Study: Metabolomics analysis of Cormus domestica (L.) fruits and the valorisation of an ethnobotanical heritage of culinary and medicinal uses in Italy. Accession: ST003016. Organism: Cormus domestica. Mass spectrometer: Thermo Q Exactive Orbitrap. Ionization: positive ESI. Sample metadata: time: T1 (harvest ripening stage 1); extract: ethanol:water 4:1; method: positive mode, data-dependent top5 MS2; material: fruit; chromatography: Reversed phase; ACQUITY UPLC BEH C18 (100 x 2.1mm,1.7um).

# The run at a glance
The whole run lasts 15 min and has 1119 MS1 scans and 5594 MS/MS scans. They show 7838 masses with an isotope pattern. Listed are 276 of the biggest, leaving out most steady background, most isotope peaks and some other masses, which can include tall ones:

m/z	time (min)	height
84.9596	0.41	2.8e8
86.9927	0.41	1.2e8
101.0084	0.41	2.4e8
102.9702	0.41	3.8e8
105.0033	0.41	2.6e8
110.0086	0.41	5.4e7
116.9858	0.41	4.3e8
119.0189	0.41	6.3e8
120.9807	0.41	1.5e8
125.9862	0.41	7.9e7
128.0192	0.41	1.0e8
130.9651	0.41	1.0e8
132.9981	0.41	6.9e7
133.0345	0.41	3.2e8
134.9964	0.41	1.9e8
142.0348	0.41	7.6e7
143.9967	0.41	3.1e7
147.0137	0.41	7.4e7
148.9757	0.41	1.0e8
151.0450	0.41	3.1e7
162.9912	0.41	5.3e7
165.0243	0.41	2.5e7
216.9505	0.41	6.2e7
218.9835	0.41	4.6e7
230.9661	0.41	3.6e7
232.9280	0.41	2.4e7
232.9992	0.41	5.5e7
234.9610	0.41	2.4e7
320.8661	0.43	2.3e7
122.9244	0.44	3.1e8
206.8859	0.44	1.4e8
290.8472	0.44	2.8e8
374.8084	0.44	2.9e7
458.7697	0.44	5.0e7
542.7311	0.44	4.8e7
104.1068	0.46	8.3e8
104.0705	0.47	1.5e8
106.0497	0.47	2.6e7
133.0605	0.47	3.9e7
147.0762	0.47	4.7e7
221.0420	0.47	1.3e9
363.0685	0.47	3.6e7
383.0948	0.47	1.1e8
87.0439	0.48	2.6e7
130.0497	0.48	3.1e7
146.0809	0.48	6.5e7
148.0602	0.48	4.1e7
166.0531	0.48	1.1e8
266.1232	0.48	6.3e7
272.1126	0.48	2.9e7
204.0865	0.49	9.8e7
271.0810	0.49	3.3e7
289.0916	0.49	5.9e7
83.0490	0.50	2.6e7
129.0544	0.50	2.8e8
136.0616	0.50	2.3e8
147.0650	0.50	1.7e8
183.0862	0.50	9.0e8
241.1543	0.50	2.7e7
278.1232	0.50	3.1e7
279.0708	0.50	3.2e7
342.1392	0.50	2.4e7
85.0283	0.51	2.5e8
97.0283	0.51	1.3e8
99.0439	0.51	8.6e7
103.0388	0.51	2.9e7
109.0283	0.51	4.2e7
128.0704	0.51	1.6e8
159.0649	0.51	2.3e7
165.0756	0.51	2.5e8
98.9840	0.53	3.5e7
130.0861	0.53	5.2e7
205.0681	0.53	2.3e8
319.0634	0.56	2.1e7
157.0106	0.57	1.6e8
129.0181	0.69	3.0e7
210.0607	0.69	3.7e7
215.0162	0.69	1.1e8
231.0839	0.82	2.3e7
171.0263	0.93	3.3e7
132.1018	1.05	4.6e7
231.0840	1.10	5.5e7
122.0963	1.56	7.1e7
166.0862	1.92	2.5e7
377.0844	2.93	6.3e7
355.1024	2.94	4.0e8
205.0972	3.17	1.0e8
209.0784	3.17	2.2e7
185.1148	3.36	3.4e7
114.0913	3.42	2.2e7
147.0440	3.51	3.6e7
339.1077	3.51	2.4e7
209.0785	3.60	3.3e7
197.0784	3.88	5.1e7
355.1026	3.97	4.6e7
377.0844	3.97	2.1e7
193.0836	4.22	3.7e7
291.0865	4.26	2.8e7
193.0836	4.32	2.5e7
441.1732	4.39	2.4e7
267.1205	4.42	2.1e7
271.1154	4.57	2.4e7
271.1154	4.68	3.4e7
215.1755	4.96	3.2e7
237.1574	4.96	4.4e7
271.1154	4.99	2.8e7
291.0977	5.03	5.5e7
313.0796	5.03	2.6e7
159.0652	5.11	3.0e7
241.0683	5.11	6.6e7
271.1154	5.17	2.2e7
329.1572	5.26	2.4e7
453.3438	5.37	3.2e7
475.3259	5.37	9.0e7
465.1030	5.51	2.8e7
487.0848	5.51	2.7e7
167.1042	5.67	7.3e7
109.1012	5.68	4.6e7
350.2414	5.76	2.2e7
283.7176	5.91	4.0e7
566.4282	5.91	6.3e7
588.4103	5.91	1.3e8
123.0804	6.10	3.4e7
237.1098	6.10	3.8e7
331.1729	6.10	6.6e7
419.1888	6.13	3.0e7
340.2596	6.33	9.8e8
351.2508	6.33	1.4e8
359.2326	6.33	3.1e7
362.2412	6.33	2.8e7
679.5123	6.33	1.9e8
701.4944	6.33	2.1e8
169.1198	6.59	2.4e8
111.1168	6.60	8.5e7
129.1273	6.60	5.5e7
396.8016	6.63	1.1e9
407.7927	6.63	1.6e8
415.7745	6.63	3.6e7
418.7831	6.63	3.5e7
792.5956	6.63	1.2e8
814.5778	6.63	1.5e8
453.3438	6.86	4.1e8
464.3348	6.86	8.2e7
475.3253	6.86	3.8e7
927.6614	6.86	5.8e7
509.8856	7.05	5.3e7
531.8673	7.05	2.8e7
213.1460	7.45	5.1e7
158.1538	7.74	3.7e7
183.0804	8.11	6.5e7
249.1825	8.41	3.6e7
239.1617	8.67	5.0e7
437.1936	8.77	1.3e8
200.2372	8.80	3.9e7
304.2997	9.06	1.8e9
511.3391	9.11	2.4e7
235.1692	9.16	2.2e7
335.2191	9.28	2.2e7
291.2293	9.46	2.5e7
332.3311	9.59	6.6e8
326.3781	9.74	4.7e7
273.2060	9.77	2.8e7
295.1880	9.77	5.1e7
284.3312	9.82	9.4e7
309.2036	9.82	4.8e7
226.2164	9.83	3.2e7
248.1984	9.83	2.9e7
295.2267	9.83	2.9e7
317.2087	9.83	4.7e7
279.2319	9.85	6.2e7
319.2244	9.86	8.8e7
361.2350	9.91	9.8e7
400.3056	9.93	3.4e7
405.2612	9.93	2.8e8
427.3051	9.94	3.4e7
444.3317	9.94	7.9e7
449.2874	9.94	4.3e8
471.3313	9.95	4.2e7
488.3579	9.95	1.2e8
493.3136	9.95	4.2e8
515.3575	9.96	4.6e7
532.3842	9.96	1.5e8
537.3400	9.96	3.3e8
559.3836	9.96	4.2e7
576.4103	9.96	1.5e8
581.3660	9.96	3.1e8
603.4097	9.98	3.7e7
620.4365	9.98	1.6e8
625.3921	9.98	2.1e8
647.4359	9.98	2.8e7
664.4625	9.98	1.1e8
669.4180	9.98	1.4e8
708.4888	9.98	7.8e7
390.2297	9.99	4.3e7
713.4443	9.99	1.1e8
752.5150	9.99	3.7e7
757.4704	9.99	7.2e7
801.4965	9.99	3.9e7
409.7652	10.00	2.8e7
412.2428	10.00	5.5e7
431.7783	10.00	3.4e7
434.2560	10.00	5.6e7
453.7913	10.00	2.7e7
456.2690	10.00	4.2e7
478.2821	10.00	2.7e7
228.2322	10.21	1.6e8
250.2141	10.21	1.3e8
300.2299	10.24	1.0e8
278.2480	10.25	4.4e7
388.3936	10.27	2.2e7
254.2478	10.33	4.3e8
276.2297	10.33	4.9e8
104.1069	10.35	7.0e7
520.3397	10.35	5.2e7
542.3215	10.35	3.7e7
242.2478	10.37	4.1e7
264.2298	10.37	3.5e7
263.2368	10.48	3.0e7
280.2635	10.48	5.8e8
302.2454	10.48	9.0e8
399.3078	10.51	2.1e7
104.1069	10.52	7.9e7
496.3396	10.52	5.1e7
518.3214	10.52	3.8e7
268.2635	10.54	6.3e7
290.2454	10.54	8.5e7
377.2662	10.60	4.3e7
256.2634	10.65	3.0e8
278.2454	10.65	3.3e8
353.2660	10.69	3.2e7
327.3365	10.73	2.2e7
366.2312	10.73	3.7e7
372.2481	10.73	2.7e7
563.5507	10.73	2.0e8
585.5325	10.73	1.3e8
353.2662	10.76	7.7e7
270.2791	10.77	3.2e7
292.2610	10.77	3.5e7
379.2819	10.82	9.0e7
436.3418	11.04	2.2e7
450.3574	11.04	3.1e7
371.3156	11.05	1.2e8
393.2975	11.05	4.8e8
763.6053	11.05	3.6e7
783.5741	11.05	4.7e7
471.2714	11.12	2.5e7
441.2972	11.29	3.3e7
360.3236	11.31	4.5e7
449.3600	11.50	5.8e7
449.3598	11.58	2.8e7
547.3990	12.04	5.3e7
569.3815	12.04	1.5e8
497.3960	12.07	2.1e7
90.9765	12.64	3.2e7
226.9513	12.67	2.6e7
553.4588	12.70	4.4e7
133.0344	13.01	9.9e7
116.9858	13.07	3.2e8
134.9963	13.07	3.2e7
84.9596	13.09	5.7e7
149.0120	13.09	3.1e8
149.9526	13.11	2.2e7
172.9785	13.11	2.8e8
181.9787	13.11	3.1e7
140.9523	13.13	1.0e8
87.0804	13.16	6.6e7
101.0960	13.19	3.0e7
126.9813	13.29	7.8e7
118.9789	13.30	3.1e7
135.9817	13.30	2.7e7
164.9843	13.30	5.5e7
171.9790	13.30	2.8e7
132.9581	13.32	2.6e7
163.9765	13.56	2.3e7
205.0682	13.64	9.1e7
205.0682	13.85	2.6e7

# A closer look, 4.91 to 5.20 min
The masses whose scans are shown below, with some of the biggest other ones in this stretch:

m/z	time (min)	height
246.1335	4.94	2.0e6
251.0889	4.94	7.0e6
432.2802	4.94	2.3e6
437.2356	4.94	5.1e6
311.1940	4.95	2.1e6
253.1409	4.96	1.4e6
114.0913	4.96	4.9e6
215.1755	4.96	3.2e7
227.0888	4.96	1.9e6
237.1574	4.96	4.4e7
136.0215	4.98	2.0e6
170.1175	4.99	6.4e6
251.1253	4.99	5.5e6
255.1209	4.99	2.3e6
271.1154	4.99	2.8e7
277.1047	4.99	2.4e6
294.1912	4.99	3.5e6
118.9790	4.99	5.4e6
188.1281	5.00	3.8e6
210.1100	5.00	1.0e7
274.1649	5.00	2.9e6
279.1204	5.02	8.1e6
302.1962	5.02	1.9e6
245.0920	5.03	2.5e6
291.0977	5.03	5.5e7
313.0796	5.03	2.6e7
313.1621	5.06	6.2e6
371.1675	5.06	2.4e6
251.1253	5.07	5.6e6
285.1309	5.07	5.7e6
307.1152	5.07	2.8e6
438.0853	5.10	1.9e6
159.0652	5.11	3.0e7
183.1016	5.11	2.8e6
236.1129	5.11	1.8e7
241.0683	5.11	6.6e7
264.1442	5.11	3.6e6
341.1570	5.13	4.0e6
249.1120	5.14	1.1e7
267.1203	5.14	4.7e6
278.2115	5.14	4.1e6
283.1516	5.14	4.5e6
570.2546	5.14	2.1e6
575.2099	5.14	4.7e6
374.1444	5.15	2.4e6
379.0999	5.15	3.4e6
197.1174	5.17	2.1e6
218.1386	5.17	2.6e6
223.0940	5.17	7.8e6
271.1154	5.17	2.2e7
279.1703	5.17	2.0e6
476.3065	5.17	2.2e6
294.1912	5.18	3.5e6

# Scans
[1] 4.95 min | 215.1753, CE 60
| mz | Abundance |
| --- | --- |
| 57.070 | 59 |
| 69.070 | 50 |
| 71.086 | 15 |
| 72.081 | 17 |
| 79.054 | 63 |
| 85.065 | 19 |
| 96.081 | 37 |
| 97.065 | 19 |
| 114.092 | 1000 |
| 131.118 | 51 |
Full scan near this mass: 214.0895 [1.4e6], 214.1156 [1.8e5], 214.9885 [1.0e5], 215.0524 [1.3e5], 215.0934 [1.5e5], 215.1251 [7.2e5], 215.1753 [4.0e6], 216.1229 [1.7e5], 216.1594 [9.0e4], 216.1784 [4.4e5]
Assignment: Ion C11H23N2O2+, likely [M+H]+ of C11H22N2O2; structure open. Confidence 0.99.
Peaks:
  m/z 131.118 C6H15N2O+ (C5H8O lost)
  m/z 114.092 C6H12NO+
  m/z 79.054 C6H7+
  m/z 69.070 C5H9+
  m/z 57.070 C4H9+
Ranked candidates for C11H22N2O2 [M+H]+:
  6-(pentanoylamino)hexanamide, CCCCC(=O)NCCCCCC(N)=O 0.43
  something else 0.57

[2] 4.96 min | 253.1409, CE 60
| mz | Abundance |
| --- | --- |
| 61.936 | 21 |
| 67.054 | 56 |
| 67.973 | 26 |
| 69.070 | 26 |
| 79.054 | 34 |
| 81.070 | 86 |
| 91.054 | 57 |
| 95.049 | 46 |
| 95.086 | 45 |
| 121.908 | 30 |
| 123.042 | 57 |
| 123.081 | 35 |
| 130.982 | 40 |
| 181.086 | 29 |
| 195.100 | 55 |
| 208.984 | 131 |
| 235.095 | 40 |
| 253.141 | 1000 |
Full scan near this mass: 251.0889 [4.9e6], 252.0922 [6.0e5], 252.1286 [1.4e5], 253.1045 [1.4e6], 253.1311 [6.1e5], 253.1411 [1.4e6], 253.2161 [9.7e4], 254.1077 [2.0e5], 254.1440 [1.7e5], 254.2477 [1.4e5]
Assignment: Best ion formula, uncertain: C12H22NaO4+. This spectrum alone may not be enough to confirm it. Confidence 0.79. The spectrum may be mixed.
Peaks:
  m/z 253.141 C12H22NaO4+ precursor
  m/z 195.100 C9H16NaO3+ (C3H6O lost)
  m/z 123.081 C8H11O+
  m/z 123.042 C5H8NaO2+
  m/z 95.086 C7H11+
  m/z 95.049 C6H7O+
  m/z 91.054 C7H7+
  m/z 81.070 C6H9+
  m/z 79.054 C6H7+
  m/z 69.070 C5H9+
  m/z 67.054 C5H7+

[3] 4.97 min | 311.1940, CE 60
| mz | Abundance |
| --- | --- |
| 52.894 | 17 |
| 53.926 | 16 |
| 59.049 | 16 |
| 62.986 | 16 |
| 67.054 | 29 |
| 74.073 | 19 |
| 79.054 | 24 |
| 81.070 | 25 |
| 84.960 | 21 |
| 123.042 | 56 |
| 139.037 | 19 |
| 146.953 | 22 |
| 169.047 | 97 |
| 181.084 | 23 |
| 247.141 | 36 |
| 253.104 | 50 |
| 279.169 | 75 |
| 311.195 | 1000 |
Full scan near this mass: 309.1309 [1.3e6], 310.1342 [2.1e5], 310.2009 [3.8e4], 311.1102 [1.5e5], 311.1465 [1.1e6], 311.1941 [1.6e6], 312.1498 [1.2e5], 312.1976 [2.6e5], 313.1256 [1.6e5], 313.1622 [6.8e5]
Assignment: Neutral losses: CH4O to 279.169. Low-mass fragments fit 81.070 C6H9+, 79.054 C6H7+, 67.054 C5H7+, 59.049 C3H7O+. Formula candidates: C14H28N2NaO4+ 0.11.

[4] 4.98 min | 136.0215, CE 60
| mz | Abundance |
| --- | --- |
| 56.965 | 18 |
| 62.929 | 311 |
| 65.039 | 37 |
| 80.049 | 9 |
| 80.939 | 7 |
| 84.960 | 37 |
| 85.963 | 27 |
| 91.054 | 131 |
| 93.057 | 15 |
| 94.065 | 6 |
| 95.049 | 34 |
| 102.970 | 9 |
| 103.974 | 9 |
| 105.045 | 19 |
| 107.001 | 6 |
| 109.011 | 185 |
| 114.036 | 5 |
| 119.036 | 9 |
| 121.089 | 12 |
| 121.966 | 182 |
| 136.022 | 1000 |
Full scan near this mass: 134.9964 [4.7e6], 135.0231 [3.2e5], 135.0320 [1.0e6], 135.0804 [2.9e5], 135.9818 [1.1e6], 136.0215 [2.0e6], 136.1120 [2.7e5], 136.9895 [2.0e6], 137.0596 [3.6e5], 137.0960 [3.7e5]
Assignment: Best ion formula, uncertain: C7H6NS+.

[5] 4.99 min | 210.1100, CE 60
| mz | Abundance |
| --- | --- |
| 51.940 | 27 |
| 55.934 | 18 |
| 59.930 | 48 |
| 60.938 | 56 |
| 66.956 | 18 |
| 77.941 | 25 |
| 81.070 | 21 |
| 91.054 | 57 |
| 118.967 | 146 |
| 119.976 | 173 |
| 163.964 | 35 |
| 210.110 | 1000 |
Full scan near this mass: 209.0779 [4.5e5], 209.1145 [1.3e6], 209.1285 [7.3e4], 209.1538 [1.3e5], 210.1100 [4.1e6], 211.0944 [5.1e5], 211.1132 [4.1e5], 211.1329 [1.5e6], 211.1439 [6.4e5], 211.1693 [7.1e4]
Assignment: Ion formula C9H17NNaO3+; adduct and structure open. Another ion of the same compound would help confirm this.

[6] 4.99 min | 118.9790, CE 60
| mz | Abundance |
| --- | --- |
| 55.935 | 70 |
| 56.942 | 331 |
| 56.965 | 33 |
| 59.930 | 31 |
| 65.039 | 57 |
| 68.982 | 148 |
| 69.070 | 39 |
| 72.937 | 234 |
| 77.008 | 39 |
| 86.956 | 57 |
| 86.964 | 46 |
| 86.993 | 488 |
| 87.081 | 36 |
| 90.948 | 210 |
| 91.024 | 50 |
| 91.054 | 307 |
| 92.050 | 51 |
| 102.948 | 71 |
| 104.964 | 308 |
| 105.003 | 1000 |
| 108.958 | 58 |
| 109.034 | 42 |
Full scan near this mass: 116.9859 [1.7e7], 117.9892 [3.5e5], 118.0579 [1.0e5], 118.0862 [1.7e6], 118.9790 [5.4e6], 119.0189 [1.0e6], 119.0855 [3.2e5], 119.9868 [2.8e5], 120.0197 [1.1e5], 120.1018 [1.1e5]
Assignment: Neutral losses: C2H4 to 90.948, C2H6O to 72.937.

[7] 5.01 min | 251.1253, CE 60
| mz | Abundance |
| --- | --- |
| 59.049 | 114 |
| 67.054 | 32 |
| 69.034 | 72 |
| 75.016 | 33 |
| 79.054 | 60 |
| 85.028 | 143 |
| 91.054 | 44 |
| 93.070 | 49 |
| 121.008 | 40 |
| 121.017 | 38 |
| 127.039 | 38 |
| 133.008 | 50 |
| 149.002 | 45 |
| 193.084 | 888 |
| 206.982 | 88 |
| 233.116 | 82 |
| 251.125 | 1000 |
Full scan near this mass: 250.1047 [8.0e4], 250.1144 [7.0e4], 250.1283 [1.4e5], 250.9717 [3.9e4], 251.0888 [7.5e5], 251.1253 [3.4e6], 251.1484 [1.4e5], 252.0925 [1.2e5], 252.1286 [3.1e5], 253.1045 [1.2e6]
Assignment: Best ion formula, uncertain: C12H20NaO4+. This scan alone may not settle the call. Confidence 0.81.
Peaks:
  m/z 251.125 C12H20NaO4+ precursor
  m/z 233.116 C12H18NaO3+ (H2O lost)
  m/z 193.084 C9H14NaO3+ (C3H6O lost)
  m/z 127.039 C6H7O3+
  m/z 93.070 C7H9+
  m/z 91.054 C7H7+
  m/z 85.028 C4H5O2+
  m/z 79.054 C6H7+
  m/z 69.034 C4H5O+
  m/z 59.049 C3H7O+

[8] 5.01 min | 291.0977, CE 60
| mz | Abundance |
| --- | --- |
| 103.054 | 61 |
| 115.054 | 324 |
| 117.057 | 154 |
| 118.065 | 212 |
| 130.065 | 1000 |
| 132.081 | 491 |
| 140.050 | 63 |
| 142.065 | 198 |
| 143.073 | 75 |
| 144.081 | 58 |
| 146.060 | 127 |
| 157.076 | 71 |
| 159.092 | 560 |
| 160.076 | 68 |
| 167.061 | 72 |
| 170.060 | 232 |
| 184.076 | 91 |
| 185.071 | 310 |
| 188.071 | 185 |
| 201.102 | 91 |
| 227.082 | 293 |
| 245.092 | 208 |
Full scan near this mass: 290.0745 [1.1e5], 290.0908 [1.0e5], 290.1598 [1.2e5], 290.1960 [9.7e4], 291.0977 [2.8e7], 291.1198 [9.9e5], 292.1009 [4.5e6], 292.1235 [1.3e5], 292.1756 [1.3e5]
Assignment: [M+H]+ of C14H14N2O5; best candidate, uncertain: Malonyltryptophan, O=C(O)CC(=O)NC(Cc1c[nH]c2ccccc12)C(=O)O. Confidence 0.66.
Peaks:
  m/z 245.092 C13H13N2O3+ (CH2O2 lost)
  m/z 227.082 C13H11N2O2+ (CH2O2 + H2O lost)
  m/z 201.102 C12H13N2O+ (C2H2O4 lost)
  m/z 188.071 C11H10NO2+
  m/z 185.071 C11H9N2O+
  m/z 184.076 C12H10NO+
  m/z 170.060 C11H8NO+
  m/z 167.061 C11H7N2+
  m/z 160.076 C10H10NO+
  m/z 159.092 C10H11N2+
  m/z 157.076 C10H9N2+
  m/z 146.060 C9H8NO+
  m/z 144.081 C10H10N+
  m/z 142.065 C10H8N+
  m/z 140.050 C10H6N+
  m/z 132.081 C9H10N+
  m/z 130.065 C9H8N+
  m/z 118.065 C8H8N+
  m/z 117.057 C8H7N+•
  m/z 115.054 C9H7+
  m/z 103.054 C8H7+
Ranked candidates for C14H14N2O5 [M+H]+:
  Malonyltryptophan, O=C(O)CC(=O)NC(Cc1c[nH]c2ccccc12)C(=O)O 0.66
  something else 0.34

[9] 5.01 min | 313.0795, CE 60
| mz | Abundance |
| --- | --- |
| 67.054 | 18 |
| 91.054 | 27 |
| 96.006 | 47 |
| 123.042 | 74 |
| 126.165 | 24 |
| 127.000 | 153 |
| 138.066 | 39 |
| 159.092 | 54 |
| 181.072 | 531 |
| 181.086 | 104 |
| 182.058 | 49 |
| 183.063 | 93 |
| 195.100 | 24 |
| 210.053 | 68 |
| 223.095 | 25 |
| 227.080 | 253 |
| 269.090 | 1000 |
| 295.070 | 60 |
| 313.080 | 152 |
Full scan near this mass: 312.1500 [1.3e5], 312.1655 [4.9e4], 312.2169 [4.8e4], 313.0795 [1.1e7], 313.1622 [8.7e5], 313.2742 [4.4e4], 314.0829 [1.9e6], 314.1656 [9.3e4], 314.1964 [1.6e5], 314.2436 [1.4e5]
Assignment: Comes out with scan 8, and the two masses fit one molecule, C14H14N2O5, as [M+H]+ there and [M+Na]+ here. [M+Na]+ of C14H14N2O5; best candidate, uncertain: Malonyltryptophan, O=C(O)CC(=O)NC(Cc1c[nH]c2ccccc12)C(=O)O. Confidence 0.59. Likely class: Carboxylic acids and derivatives.
Peaks:
  m/z 313.080 C14H14N2NaO5+ precursor
  m/z 295.070 C14H12N2NaO4+ (H2O lost)
  m/z 269.090 C13H14N2NaO3+ (CO2 lost)
  m/z 227.080 C11H12N2NaO2+ (C3H2O3 lost)
  m/z 210.053 C11H9NNaO2+
  m/z 182.058 C10H9NNaO+
  m/z 181.086 C10H13O3+
  m/z 159.092 C10H11N2+
  m/z 127.000 C3H4NaO4+
  m/z 123.042 C5H8NaO2+
  m/z 96.006 C2H3NNaO2+
Ranked candidates for C14H14N2O5 [M+Na]+:
  Malonyltryptophan, O=C(O)CC(=O)NC(Cc1c[nH]c2ccccc12)C(=O)O 0.59
  something else 0.41

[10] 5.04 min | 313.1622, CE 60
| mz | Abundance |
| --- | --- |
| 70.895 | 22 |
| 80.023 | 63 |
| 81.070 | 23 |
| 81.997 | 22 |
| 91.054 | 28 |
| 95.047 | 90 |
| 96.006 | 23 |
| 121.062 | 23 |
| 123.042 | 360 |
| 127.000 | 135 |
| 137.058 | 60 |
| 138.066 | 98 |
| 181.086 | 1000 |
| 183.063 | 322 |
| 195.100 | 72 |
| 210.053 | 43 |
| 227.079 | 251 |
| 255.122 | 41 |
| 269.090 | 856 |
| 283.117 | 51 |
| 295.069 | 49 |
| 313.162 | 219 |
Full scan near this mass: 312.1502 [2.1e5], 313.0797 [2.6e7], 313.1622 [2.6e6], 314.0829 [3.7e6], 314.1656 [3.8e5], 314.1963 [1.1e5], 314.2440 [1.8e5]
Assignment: Ion C14H26NaO6+, likely [M+Na]+ of C14H26O6; structure open. Some main peaks are unassigned, so the spectrum may be mixed. The spectrum may be mixed.

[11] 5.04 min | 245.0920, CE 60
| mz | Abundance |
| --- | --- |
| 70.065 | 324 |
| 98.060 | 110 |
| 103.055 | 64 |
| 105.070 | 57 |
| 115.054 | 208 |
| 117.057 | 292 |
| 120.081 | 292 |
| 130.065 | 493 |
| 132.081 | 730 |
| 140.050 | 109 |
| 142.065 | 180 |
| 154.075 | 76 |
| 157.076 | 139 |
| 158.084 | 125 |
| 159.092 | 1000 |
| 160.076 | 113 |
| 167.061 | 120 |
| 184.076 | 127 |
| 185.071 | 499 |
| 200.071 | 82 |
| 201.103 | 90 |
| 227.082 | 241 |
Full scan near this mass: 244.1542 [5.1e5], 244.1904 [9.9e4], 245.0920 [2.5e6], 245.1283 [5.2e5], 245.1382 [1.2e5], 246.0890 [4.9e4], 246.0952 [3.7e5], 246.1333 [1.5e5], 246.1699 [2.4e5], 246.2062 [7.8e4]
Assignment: Comes out with scan 8, whose fragments include this mass, so it may be a piece broken off in the ion source. From this scan alone: Ion formula C13H13N2O3+; adduct and structure open. Confidence 0.99.
Peaks:
  m/z 227.082 C13H11N2O2+ (H2O lost)
  m/z 201.103 C12H13N2O+ (CO2 lost)
  m/z 200.071 C12H10NO2+ (CH3NO lost)
  m/z 185.071 C11H9N2O+ (C2H4O2 lost)
  m/z 184.076 C12H10NO+ (CH3NO2 lost)
  m/z 167.061 C11H7N2+ (C2H6O3 lost)
  m/z 160.076 C10H10NO+ (C3H3NO2 lost)
  m/z 159.092 C10H11N2+ (C3H2O3 lost)
  m/z 158.084 C10H10N2+•
  m/z 157.076 C10H9N2+ (C3H4O3 lost)
  m/z 142.065 C10H8N+
  m/z 140.050 C10H6N+
  m/z 132.081 C9H10N+
  m/z 130.065 C9H8N+
  m/z 120.081 C8H10N+
  m/z 117.057 C8H7N+•
  m/z 115.054 C9H7+
  m/z 105.070 C8H9+
  m/z 103.055 C8H7+
  m/z 98.060 C5H8NO+
  m/z 70.065 C4H8N+

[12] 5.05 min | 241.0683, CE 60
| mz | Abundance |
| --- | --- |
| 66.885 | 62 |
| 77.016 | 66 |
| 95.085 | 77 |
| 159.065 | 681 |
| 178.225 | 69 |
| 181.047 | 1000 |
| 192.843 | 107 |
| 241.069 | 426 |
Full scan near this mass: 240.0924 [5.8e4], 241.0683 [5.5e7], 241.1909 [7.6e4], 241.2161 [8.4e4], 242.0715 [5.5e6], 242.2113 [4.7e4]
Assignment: [M+Na]+ of C9H14O6, probably triacetin, CC(=O)OCC(COC(C)=O)OC(C)=O. Confidence 0.88.
Peaks:
  m/z 241.069 C9H14NaO6+ precursor
  m/z 181.047 C7H10NaO4+ (C2H4O2 lost)
  m/z 159.065 C7H11O4+ (C2H3NaO2 lost)
  m/z 95.085 C7H11+
Ranked candidates for C9H14O6 [M+Na]+:
  triacetin, CC(=O)OCC(COC(C)=O)OC(C)=O 0.88
  something else 0.12

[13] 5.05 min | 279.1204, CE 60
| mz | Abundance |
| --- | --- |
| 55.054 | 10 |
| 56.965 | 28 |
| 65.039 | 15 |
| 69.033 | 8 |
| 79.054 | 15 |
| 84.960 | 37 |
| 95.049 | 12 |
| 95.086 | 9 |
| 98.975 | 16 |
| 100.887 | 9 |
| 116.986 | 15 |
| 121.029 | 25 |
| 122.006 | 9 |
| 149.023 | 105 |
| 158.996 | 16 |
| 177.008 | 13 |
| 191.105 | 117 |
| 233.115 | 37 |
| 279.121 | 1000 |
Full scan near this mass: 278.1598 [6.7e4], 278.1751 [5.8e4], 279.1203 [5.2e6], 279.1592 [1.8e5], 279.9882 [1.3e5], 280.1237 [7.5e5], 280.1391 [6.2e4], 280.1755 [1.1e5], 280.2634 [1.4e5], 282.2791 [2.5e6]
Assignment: Best ion formula, uncertain: C13H20NaO5+. Another ion of the same compound would help confirm this. Confidence 0.84.
Peaks:
  m/z 279.121 C13H20NaO5+ precursor
  m/z 233.115 C12H18NaO3+ (CH2O2 lost)
  m/z 191.105 C10H16NaO2+ (C3H4O3 lost)
  m/z 149.023 C8H5O3+
  m/z 121.029 C7H5O2+
  m/z 95.086 C7H11+
  m/z 95.049 C6H7O+
  m/z 79.054 C6H7+
  m/z 69.033 C4H5O+
  m/z 65.039 C5H5+
  m/z 55.054 C4H7+

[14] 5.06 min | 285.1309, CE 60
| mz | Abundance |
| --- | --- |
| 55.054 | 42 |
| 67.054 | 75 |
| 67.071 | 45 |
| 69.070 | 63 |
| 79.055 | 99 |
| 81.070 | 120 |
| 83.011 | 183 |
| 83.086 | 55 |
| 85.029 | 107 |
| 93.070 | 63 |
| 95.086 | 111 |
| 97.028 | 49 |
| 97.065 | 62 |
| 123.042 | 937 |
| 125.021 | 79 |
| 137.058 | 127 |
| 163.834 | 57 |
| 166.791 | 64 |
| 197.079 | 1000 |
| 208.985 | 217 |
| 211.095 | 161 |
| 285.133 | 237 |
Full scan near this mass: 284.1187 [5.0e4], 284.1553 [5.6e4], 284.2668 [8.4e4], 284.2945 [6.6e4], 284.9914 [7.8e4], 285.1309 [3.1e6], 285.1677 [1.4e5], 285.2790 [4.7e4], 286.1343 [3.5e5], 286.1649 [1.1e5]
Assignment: Ion C12H22NaO6+, likely [M+Na]+ of C12H22O6; structure open. Confidence 0.72.
Peaks:
  m/z 285.133 C12H22NaO6+ precursor
  m/z 211.095 C9H16NaO4+ (C3H6O2 lost)
  m/z 197.079 C8H14NaO4+ (C4H8O2 lost)
  m/z 137.058 C6H10NaO2+
  m/z 125.021 C4H6NaO3+
  m/z 123.042 C5H8NaO2+
  m/z 97.065 C6H9O+
  m/z 97.028 C5H5O2+
  m/z 95.086 C7H11+
  m/z 93.070 C7H9+
  m/z 85.029 C4H5O2+
  m/z 83.086 C6H11+
  m/z 83.011 C2H4NaO2+
  m/z 81.070 C6H9+
  m/z 79.055 C6H7+
  m/z 69.070 C5H9+
  m/z 67.054 C5H7+
  m/z 55.054 C4H7+

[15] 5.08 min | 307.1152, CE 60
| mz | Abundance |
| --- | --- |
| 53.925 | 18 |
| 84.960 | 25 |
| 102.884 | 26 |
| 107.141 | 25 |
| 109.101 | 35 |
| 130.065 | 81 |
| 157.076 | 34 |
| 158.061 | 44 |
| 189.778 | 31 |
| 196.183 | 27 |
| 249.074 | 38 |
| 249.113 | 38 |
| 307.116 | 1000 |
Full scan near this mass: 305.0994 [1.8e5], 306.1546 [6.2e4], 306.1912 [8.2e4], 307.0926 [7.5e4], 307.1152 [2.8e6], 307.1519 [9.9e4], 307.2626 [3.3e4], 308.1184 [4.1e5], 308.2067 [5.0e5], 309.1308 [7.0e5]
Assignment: Low-mass fragments fit 157.076 C10H9N2+, 130.065 C9H8N+, 109.101 C8H13+.

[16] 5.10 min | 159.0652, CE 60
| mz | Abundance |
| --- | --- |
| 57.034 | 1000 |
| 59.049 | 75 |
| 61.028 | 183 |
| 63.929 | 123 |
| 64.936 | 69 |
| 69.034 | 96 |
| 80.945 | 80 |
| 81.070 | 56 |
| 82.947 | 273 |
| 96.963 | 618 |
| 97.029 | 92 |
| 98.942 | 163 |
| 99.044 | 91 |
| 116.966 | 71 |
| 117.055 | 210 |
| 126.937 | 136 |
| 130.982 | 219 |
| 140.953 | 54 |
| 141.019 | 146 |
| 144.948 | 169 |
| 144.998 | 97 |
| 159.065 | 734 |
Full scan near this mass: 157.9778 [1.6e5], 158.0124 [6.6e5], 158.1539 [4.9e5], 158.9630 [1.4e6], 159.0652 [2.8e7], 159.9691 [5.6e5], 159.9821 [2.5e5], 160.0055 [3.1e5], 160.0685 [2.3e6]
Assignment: Comes out with scan 12, which has this ion among its fragments, so it may be a piece broken off in the ion source. From this scan alone: Best ion formula, uncertain: C7H11O4+. Possibly formed in the source.

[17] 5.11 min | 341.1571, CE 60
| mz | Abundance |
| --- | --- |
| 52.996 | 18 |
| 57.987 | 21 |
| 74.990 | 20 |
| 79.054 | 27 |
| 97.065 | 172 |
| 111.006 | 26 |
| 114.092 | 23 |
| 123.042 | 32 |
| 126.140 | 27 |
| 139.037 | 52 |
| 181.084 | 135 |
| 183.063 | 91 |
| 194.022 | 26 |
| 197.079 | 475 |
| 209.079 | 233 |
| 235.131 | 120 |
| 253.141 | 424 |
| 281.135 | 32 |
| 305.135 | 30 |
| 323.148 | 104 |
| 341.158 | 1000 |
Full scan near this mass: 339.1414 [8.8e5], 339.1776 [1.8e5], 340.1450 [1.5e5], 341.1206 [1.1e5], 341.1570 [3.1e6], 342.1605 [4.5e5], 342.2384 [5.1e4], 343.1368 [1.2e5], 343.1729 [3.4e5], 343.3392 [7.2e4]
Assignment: Best ion formula, uncertain: C15H26NaO7+. Confidence 0.72.
Peaks:
  m/z 341.158 C15H26NaO7+ precursor
  m/z 253.141 C12H22NaO4+ (C3H4O3 lost)
  m/z 235.131 C12H20NaO3+
  m/z 209.079 C9H14NaO4+
  m/z 197.079 C8H14NaO4+
  m/z 183.063 C7H12NaO4+
  m/z 181.084 C8H14NaO3+
  m/z 139.037 C5H8NaO3+
  m/z 123.042 C5H8NaO2+
  m/z 111.006 C3H4NaO3+
  m/z 97.065 C6H9O+
  m/z 79.054 C6H7+

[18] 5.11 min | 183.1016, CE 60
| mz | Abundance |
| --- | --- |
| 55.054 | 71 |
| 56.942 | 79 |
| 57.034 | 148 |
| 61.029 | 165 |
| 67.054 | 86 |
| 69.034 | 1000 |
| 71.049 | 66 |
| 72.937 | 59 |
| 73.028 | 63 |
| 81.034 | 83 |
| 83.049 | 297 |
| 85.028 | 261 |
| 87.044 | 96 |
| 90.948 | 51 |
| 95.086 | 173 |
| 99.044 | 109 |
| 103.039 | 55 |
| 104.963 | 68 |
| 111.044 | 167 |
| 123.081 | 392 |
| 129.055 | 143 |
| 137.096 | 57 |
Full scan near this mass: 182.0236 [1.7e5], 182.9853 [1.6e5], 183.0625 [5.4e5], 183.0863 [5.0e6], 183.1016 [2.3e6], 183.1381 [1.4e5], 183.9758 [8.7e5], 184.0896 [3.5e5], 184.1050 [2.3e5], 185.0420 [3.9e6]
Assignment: Ion C10H15O3+, likely [M+H]+ of C10H14O3; structure open. Confidence 0.76. The spectrum may be mixed.
Peaks:
  m/z 137.096 C9H13O+ (CH2O2 lost)
  m/z 129.055 C6H9O3+ (C4H6 lost)
  m/z 123.081 C8H11O+ (C2H4O2 lost)
  m/z 111.044 C6H7O2+ (C4H8O lost)
  m/z 103.039 C4H7O3+ (C6H8 lost)
  m/z 99.044 C5H7O2+ (C5H8O lost)
  m/z 95.086 C7H11+ (C3H4O3 lost)
  m/z 87.044 C4H7O2+ (C6H8O lost)
  m/z 85.028 C4H5O2+ (C6H10O lost)
  m/z 83.049 C5H7O+
  m/z 81.034 C5H5O+
  m/z 73.028 C3H5O2+
  m/z 71.049 C4H7O+
  m/z 69.034 C4H5O+
  m/z 67.054 C5H7+
  m/z 61.029 C2H5O2+
  m/z 57.034 C3H5O+
  m/z 55.054 C4H7+

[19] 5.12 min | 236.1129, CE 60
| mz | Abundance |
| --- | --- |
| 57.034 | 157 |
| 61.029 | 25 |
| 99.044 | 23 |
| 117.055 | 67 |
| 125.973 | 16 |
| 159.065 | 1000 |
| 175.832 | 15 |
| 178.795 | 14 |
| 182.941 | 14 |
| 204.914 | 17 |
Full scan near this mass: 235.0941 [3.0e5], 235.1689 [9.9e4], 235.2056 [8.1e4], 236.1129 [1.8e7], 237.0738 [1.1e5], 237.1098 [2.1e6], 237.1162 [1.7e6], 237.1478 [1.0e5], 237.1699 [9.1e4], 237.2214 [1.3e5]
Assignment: Elutes with scan 12, and the two masses fit one molecule, C9H14O6, as [M+Na]+ there and [M+NH4]+ here. [M+NH4]+ of C9H14O6, probably triacetin, CC(=O)OCC(COC(C)=O)OC(C)=O. Confidence 0.79.
Peaks:
  m/z 159.065 C7H11O4+ (C2H7NO2 lost)
  m/z 117.055 C5H9O3+
  m/z 57.034 C3H5O+
Ranked candidates for C9H14O6 [M+NH4]+:
  triacetin, CC(=O)OCC(COC(C)=O)OC(C)=O 0.79
  something else 0.21

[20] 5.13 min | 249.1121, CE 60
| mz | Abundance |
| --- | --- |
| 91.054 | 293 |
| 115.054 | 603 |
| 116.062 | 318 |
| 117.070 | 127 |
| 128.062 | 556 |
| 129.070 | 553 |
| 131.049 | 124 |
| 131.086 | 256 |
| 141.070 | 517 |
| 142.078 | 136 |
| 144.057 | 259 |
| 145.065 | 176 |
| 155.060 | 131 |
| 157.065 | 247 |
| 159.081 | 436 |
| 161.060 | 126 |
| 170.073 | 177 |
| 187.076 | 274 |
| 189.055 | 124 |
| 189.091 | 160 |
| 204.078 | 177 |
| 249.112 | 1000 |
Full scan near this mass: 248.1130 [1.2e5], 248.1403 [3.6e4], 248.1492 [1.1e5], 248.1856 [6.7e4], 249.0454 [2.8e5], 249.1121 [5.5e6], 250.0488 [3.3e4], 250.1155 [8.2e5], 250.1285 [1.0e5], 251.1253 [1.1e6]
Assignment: Ion formula C14H17O4+; adduct and structure open. Confidence 1.00.
Peaks:
  m/z 249.112 C14H17O4+ precursor
  m/z 204.078 C12H12O3+•
  m/z 189.091 C12H13O2+ (C2H4O2 lost)
  m/z 189.055 C11H9O3+ (C3H8O lost)
  m/z 187.076 C12H11O2+ (C2H6O2 lost)
  m/z 170.073 C12H10O+•
  m/z 161.060 C10H9O2+ (C4H8O2 lost)
  m/z 159.081 C11H11O+ (C3H6O3 lost)
  m/z 157.065 C11H9O+ (C3H8O3 lost)
  m/z 145.065 C10H9O+
  m/z 144.057 C10H8O+•
  m/z 142.078 C11H10+•
  m/z 141.070 C11H9+
  m/z 131.086 C10H11+
  m/z 131.049 C9H7O+
  m/z 129.070 C10H9+
  m/z 128.062 C10H8+•
  m/z 117.070 C9H9+
  m/z 116.062 C9H8+•
  m/z 115.054 C9H7+
  m/z 91.054 C7H7+

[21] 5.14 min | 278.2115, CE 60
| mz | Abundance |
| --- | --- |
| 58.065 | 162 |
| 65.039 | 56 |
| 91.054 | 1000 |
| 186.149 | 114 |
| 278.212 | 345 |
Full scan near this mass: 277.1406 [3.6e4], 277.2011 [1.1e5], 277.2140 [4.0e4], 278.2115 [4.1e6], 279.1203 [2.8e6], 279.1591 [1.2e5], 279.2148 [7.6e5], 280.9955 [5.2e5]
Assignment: Ion C17H28NO2+, likely [M]+ of C17H28NO2; structure open. Confidence 0.91.
Peaks:
  m/z 278.212 C17H28NO2+ precursor
  m/z 186.149 C10H20NO2+ (C7H8 lost)
  m/z 91.054 C7H7+
  m/z 65.039 C5H5+
  m/z 58.065 C3H8N+
Ranked candidates for C17H28NO2 [M]+:
  C[N+](C)(CCCCCCCC(=O)O)Cc1ccccc1 (in silico) 0.24
  something else 0.76

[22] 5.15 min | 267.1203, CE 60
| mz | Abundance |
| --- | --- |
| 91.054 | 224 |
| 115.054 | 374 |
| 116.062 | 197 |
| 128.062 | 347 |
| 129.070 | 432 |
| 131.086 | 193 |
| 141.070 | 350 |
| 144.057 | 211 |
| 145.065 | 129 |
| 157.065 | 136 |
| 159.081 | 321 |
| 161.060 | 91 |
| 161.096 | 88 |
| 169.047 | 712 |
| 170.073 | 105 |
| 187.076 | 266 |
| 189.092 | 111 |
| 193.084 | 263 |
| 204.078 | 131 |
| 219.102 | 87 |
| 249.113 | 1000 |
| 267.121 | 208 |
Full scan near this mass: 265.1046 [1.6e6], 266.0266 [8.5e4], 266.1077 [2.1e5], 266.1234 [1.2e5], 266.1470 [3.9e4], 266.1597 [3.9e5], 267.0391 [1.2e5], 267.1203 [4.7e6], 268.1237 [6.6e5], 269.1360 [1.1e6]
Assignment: Ion C12H20NaO5+, likely [M+Na]+ of C12H20O5; structure open. This scan alone may not settle the call. Confidence 0.80.
Peaks:
  m/z 267.121 C12H20NaO5+ precursor
  m/z 193.084 C9H14NaO3+ (C3H6O2 lost)
  m/z 189.092 C12H13O2+
  m/z 169.047 C6H10NaO4+ (C6H10O lost)
  m/z 161.096 C11H13O+
  m/z 161.060 C10H9O2+
  m/z 159.081 C11H11O+
  m/z 157.065 C11H9O+
  m/z 145.065 C10H9O+
  m/z 144.057 C10H8O+•
  m/z 141.070 C11H9+
  m/z 131.086 C10H11+
  m/z 129.070 C10H9+
  m/z 128.062 C10H8+•
  m/z 116.062 C9H8+•
  m/z 115.054 C9H7+
  m/z 91.054 C7H7+

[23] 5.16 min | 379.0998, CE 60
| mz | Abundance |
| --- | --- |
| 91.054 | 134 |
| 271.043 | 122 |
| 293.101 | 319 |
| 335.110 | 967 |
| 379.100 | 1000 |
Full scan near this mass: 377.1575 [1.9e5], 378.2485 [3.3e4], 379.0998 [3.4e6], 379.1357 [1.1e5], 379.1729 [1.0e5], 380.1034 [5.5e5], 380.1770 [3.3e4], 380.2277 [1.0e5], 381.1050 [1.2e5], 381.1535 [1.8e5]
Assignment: Ion formula C16H20NaO9+; adduct and structure open. Confidence 0.93.
Peaks:
  m/z 379.100 C16H20NaO9+ precursor
  m/z 335.110 C15H20NaO7+ (CO2 lost)
  m/z 271.043 C9H12NaO8+
  m/z 91.054 C7H7+
Ranked candidates for C16H20O9 [M+Na]+:
  Cc1ccc(OC2OC(COC(=O)CC(=O)O)C(O)C(O)C2O)cc1 (in silico) 0.05
  O=C(O)CC(=O)OCC1OC(OCc2ccccc2)C(O)C(O)C1O 0.05
  something else 0.90

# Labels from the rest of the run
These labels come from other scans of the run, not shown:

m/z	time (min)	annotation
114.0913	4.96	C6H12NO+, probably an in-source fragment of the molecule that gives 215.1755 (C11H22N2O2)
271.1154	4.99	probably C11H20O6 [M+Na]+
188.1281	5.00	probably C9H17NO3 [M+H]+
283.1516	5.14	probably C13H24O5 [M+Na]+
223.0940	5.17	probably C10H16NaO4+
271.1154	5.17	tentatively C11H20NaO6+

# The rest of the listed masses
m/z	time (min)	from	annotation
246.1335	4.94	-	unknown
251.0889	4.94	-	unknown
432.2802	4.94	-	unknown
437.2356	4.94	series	probably a PEG-type polymer or detergent, one of a series with steps of C2H4O
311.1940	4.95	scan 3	unknown
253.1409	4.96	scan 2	tentatively C12H22NaO4+ (the spectrum may be mixed)
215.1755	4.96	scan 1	probably C11H22N2O2 [M+H]+
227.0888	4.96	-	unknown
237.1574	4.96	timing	probably [M+Na]+ of the molecule that gives 215.1755 (C11H22N2O2)
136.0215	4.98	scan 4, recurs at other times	tentatively C7H6NS+ (perhaps background, or a peak's tail)
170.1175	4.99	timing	probably [M+H-H2O]+ of the molecule that gives 188.1281 (C9H17NO3)
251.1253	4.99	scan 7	tentatively C12H20NaO4+
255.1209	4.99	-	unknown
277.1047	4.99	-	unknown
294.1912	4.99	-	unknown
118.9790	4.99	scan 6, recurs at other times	unknown (perhaps background, or a peak's tail)
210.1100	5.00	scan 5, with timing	probably [M+Na]+ of the molecule that gives 188.1281 (C9H17NO3)
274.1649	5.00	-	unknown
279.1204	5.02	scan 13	tentatively C13H20NaO5+
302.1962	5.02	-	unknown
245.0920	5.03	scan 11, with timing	C13H13N2O3+, probably an in-source fragment of the molecule that gives 291.0977 (tentatively Malonyltryptophan)
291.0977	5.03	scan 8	tentatively Malonyltryptophan, C14H14N2O5 [M+H]+
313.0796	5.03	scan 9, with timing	probably [M+Na]+ of the molecule that gives 291.0977 (tentatively Malonyltryptophan)
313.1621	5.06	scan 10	probably C14H26O6 [M+Na]+ (the spectrum may be mixed)
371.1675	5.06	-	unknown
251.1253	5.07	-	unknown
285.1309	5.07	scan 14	probably C12H22O6 [M+Na]+
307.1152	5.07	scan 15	unknown
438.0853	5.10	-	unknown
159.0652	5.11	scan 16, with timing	C7H11O4+, probably an in-source fragment of the molecule that gives 241.0683 (likely triacetin)
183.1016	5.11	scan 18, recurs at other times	probably C10H14O3 [M+H]+ (the spectrum may be mixed) (perhaps background, or a peak's tail)
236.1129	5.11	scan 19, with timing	probably [M+NH4]+ of the molecule that gives 241.0683 (likely triacetin)
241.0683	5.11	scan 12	likely triacetin, C9H14O6 [M+Na]+
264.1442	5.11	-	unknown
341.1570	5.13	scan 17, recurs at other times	tentatively C15H26NaO7+ (perhaps background, or a peak's tail)
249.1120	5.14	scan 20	C14H17O4+
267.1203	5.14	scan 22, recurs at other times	probably C12H20O5 [M+Na]+ (perhaps background, or a peak's tail)
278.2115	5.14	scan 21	probably C17H28NO2 [M]+
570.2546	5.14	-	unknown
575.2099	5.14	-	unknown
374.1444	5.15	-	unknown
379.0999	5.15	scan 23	C16H20NaO9+
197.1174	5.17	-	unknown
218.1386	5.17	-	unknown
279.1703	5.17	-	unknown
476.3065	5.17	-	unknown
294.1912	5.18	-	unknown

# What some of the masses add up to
- At 4.96 min, 3 masses probably come from one molecule, C11H22N2O2: 215.1755 [M+H]+, 237.1574 [M+Na]+ and 114.0913 fragment.
- At 5.00 min, 3 masses probably come from one molecule, C9H17NO3: 188.1281 [M+H]+, 210.1100 [M+Na]+ and 170.1175 [M+H-H2O]+.
- At 5.03 min, 3 masses probably come from one molecule, tentatively Malonyltryptophan (C14H14N2O5): 291.0977 [M+H]+, 313.0796 [M+Na]+ and 245.0920 fragment.
- At 5.11 min, 3 masses probably come from one molecule, likely triacetin (C9H14O6): 241.0683 [M+Na]+, 236.1129 [M+NH4]+ and 159.0652 fragment.